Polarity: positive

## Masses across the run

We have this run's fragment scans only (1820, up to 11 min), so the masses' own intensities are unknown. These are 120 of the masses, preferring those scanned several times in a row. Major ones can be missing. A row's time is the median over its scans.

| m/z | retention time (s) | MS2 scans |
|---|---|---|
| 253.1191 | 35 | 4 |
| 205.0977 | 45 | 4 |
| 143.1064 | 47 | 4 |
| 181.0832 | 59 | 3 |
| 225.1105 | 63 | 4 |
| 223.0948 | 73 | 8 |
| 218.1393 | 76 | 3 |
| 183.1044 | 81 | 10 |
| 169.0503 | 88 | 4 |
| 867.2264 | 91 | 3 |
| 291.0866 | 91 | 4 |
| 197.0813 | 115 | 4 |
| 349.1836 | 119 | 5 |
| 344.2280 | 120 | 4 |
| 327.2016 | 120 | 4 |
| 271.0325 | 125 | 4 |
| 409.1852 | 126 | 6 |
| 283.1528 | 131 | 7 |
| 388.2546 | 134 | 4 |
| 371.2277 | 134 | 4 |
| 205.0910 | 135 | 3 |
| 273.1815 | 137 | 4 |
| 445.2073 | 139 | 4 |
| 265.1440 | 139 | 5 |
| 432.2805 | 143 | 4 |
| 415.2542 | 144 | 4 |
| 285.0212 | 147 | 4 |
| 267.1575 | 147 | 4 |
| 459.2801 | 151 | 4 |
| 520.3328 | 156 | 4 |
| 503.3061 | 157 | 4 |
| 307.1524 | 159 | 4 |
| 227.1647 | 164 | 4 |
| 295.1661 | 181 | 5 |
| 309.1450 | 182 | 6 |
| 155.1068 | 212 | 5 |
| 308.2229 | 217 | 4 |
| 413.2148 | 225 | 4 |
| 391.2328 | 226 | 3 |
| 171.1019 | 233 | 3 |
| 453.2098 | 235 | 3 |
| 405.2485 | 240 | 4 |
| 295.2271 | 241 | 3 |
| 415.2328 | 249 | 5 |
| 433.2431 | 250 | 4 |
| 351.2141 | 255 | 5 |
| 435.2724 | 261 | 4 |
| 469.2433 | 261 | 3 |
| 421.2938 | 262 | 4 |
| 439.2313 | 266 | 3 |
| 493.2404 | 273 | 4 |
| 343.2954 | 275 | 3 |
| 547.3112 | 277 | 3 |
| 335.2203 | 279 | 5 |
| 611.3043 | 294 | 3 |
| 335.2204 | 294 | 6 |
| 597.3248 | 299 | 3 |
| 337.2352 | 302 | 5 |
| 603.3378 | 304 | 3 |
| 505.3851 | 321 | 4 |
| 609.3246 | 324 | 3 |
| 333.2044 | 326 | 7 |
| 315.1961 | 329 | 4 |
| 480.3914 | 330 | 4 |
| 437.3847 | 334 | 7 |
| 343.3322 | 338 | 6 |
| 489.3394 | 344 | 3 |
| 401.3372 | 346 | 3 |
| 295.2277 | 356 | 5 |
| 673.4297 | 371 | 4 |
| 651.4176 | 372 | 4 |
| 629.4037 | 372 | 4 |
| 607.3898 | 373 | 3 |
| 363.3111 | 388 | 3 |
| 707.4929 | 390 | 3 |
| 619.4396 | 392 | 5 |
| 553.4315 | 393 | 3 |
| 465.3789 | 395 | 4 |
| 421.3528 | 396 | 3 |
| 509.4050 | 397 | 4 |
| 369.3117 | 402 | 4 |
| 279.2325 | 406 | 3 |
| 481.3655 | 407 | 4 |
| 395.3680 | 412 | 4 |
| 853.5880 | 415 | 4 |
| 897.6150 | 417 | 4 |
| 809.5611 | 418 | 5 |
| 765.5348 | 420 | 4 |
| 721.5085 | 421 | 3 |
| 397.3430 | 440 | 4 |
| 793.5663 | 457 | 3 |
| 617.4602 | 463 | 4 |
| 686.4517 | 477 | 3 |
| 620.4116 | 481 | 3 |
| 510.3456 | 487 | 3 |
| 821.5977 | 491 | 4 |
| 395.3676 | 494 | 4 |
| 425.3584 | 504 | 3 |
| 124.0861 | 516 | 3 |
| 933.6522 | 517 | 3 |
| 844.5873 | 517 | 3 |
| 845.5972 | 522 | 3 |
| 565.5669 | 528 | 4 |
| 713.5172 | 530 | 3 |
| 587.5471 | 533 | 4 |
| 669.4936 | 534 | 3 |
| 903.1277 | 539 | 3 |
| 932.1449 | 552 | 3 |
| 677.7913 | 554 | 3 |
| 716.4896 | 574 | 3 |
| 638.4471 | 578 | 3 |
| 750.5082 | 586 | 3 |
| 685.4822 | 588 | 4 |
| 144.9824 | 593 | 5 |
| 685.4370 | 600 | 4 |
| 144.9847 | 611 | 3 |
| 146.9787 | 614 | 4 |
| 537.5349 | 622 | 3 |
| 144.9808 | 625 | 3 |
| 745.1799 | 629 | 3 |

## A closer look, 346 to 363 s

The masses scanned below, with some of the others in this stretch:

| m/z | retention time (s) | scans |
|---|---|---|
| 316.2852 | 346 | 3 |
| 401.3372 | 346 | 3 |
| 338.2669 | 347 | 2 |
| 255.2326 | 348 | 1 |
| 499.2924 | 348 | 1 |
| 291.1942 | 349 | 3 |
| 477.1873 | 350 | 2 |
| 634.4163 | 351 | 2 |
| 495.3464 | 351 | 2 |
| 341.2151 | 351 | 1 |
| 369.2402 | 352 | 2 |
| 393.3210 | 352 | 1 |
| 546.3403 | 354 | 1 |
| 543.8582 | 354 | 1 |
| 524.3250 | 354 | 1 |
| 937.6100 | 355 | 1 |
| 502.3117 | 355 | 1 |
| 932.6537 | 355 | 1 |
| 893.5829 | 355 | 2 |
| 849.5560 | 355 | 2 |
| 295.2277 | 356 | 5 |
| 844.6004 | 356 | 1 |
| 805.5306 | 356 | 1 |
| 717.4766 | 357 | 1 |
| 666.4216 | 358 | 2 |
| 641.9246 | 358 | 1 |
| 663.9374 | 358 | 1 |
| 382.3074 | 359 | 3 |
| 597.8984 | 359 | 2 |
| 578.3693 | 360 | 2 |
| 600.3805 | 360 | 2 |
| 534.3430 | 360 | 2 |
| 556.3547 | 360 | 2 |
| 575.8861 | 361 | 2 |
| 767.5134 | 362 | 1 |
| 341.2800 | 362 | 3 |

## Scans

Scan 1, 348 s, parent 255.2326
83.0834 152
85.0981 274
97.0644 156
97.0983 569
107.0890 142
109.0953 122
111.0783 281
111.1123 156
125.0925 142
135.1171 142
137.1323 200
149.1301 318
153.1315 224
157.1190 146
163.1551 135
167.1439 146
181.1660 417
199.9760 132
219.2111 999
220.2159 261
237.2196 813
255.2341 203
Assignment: Ion formula C16H31O2+; adduct and structure open. Much of the strong signal is not assigned to this ion.

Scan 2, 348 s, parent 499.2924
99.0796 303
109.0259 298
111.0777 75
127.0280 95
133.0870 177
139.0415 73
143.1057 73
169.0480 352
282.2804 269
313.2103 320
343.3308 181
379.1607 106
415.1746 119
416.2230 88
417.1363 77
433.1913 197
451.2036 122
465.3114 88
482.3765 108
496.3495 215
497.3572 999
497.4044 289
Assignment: Best ion formula, uncertain: C26H43O9+. A better scan would help confirm this. Much of the strong signal is not assigned to this ion.

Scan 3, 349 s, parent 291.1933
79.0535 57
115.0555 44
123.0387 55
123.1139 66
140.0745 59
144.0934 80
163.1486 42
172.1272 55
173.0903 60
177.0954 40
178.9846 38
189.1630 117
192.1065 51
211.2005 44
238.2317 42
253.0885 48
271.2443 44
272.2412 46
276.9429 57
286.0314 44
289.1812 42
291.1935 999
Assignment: Best ion formula, uncertain: C16H28NaO3+. This ion alone may not settle the call.

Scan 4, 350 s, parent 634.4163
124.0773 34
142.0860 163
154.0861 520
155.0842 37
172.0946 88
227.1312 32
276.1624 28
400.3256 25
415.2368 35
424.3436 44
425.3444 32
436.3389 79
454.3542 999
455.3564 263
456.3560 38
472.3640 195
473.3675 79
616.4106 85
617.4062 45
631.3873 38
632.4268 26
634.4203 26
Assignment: Neutral losses: C6H10O5 to 472.3640, C6H12O6 to 454.3542.

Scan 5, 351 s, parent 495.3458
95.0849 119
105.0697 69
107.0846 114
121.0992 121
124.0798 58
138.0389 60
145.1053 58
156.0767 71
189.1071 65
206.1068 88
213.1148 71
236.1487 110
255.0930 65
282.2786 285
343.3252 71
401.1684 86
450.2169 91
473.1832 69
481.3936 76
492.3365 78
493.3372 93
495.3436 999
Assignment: Small ions: 156.0767 C6H10N3O2+, 105.0697 C8H9+, 95.0849 C7H11+.

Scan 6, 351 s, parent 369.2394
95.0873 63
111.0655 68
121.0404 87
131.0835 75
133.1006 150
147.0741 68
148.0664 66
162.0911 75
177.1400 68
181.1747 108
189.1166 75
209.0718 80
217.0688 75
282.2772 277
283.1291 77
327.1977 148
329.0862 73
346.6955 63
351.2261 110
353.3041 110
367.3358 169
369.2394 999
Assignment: Small ions: 133.1006 C10H13+.

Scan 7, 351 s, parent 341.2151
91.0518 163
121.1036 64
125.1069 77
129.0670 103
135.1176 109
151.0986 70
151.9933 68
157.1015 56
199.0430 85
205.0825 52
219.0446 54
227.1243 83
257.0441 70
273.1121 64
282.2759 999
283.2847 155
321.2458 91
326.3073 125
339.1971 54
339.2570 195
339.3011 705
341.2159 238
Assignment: Small ions: 135.1176 C10H15+, 125.1069 C7H13N2+.

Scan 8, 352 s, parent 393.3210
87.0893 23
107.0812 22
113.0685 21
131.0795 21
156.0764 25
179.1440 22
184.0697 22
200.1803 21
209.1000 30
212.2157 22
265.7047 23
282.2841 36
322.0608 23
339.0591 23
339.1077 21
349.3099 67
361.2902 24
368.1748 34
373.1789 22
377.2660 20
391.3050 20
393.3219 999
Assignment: Small ions: 156.0764 C6H10N3O2+, 107.0812 C3H11N2O2+.

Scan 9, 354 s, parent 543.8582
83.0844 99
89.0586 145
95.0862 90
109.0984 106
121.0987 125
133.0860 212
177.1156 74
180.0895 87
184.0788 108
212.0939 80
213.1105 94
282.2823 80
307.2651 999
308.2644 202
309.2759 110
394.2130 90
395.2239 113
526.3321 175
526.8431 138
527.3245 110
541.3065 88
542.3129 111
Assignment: Small ions: 133.0860 C6H13O3+, 95.0862 C7H11+. Commonly read as 133.0860 (polyethylene glycol unit), though other structures fit.

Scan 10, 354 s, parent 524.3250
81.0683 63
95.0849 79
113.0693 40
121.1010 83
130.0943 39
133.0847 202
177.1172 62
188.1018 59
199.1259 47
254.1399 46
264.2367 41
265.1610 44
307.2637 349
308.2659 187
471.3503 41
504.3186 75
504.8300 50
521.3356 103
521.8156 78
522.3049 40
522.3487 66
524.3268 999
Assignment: Neutral losses: HF to 504.3186. Small ions: 121.1010 C9H13+, 95.0849 C7H11+.

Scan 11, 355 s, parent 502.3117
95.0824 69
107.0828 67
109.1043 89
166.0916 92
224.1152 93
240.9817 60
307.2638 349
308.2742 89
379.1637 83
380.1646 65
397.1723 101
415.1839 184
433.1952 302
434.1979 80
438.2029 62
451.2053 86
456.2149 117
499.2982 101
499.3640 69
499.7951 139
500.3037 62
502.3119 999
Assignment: Best ion formula, uncertain: C27H45NNaO6+. A better scan would help confirm this.

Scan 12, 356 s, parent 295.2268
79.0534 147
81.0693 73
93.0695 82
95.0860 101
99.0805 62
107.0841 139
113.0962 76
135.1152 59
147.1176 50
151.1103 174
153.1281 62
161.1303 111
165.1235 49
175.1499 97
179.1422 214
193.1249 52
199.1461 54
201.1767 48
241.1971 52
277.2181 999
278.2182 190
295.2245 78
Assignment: Ion C18H31O3+, likely [M+H]+ of C18H30O3; structure open.

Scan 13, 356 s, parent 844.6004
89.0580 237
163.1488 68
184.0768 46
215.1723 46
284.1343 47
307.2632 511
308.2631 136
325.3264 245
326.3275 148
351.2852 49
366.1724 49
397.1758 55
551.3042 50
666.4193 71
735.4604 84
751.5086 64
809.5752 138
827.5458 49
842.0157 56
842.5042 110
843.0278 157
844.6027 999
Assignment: Small ions: 163.1488 C12H19+.

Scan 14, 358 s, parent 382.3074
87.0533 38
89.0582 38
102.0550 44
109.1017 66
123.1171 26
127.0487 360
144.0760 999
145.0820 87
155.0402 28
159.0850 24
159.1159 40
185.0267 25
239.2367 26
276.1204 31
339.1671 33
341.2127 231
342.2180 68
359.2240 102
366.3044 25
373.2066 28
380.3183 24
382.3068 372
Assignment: Best ion formula, uncertain: C21H40N3O3+. A better scan would help confirm this. Estimated probability 0.79.
Peak assignments: 102.0550 C4H8NO2+; 109.1017 C8H13+; 144.0760 C5H10N3O2+; 382.3068 C21H40N3O3+ precursor

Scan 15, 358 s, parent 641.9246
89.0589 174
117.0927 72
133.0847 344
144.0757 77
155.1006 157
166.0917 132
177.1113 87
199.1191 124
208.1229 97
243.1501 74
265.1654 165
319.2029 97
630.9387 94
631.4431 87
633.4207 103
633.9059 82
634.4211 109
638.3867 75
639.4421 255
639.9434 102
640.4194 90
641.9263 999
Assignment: Not annotated.

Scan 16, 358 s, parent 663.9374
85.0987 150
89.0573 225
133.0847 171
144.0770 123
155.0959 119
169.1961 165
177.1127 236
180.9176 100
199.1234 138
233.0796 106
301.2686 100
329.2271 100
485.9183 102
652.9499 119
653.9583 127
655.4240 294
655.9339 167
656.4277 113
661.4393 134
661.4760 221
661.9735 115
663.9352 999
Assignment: Small ions: 144.0770 C5H10N3O2+.

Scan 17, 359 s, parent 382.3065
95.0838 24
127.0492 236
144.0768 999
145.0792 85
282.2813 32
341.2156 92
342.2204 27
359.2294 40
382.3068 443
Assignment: Best ion formula, uncertain: C21H40N3O3+. A better scan would help confirm this. Estimated probability 0.79.
Peak assignments: 144.0768 C5H10N3O2+; 382.3068 C21H40N3O3+ precursor

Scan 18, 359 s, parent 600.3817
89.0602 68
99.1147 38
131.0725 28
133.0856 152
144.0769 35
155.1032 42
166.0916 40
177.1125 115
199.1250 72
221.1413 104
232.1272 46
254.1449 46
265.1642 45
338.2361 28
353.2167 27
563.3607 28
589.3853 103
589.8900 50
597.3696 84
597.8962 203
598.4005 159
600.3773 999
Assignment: Small ions: 144.0769 C5H10N3O2+, 89.0602 C4H9O2+. Commonly read as 89.0602 (polyethylene glycol unit), though other structures fit.

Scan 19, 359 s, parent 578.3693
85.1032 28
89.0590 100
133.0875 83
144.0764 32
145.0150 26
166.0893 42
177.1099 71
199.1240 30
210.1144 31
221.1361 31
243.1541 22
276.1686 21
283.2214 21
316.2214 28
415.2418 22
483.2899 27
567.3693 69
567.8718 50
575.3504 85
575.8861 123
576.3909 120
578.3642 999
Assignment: Small ions: 144.0764 C5H10N3O2+.

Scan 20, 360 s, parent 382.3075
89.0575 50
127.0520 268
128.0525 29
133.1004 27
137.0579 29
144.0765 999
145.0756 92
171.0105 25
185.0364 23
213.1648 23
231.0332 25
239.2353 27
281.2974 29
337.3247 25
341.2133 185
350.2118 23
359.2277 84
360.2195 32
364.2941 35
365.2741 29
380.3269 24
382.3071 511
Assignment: Best ion formula, uncertain: C21H40N3O3+. A better scan would help confirm this. Estimated probability 0.79.
Peak assignments: 144.0765 C5H10N3O2+; 145.0756 C9H9N2+; 382.3071 C21H40N3O3+ precursor

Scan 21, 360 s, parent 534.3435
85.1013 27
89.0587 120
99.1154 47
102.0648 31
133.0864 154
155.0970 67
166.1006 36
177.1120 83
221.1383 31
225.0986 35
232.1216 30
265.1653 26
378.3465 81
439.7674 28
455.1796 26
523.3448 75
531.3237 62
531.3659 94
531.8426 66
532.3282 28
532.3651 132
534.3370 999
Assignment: Small ions: 133.0864 C6H13O3+, 85.1013 C6H13+. Commonly read as 133.0864 (polyethylene glycol unit), though other structures fit.

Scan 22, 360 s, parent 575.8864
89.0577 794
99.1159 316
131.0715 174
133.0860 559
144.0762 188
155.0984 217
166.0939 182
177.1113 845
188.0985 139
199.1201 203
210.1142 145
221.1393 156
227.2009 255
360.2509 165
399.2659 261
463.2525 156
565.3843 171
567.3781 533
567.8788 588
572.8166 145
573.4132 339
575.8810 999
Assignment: Small ions: 144.0762 C5H10N3O2+, 133.0860 C6H13O3+. Commonly read as 133.0860 (polyethylene glycol unit), though other structures fit.

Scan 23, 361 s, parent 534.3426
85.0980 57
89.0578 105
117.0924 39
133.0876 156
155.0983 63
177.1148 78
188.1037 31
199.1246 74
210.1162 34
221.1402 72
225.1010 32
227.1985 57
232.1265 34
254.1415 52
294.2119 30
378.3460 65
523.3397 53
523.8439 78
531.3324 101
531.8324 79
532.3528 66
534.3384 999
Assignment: Not annotated.

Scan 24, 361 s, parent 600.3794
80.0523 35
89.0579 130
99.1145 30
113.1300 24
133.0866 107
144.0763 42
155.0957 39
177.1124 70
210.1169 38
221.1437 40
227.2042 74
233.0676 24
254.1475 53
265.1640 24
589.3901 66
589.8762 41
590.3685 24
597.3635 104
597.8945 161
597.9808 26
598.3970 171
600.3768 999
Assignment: Small ions: 144.0763 C5H10N3O2+, 133.0866 C6H13O3+. Commonly read as 133.0866 (polyethylene glycol unit), though other structures fit.

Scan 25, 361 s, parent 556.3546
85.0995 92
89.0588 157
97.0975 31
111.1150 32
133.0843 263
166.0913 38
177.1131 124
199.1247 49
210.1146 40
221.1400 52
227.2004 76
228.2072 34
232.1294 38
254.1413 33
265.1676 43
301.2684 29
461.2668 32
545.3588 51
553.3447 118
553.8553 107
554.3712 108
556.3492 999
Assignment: Not annotated.

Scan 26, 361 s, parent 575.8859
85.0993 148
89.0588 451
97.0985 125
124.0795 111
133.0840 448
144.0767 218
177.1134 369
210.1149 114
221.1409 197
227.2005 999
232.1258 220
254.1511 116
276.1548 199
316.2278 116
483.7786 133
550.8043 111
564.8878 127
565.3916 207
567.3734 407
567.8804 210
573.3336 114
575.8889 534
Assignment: Small ions: 144.0767 C5H10N3O2+.

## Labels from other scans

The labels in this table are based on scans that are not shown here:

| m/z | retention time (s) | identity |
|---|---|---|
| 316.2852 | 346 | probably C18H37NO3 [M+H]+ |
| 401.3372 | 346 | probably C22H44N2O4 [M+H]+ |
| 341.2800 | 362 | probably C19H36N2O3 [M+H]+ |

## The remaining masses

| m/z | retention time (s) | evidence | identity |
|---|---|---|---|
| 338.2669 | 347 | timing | probably [M+Na]+ of the molecule that gives 316.2852 (C18H37NO3) |
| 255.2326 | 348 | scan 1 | probably C16H31O2+ (the spectrum may be mixed) |
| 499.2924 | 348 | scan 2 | tentatively C26H43O9+ (the spectrum may be mixed) |
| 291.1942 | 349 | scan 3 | tentatively C16H28NaO3+ |
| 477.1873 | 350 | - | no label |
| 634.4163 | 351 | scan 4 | no label |
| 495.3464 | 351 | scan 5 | no label |
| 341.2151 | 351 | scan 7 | no label |
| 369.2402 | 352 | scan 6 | no label |
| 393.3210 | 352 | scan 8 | no label |
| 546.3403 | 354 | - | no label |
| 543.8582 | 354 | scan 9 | no label |
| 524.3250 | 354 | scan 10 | no label |
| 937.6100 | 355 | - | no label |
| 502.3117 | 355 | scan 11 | tentatively C27H45NNaO6+ |
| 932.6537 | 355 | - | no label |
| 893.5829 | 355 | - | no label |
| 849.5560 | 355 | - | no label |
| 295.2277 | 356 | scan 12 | probably C18H30O3 [M+H]+ |
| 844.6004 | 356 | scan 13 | no label |
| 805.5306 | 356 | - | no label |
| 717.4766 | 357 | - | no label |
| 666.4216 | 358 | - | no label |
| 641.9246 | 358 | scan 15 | no label |
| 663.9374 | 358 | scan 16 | no label |
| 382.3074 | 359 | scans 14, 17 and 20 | tentatively C21H40N3O3+ |
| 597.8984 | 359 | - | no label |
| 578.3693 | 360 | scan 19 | no label |
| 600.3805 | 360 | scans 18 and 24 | no label |
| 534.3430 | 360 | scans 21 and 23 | no label |
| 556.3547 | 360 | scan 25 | no label |
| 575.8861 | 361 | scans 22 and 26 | no label |
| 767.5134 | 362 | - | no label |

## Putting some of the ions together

- At 346 s, 2 masses probably come from one molecule, C18H37NO3: 316.2852 [M+H]+ and 338.2669 [M+Na]+.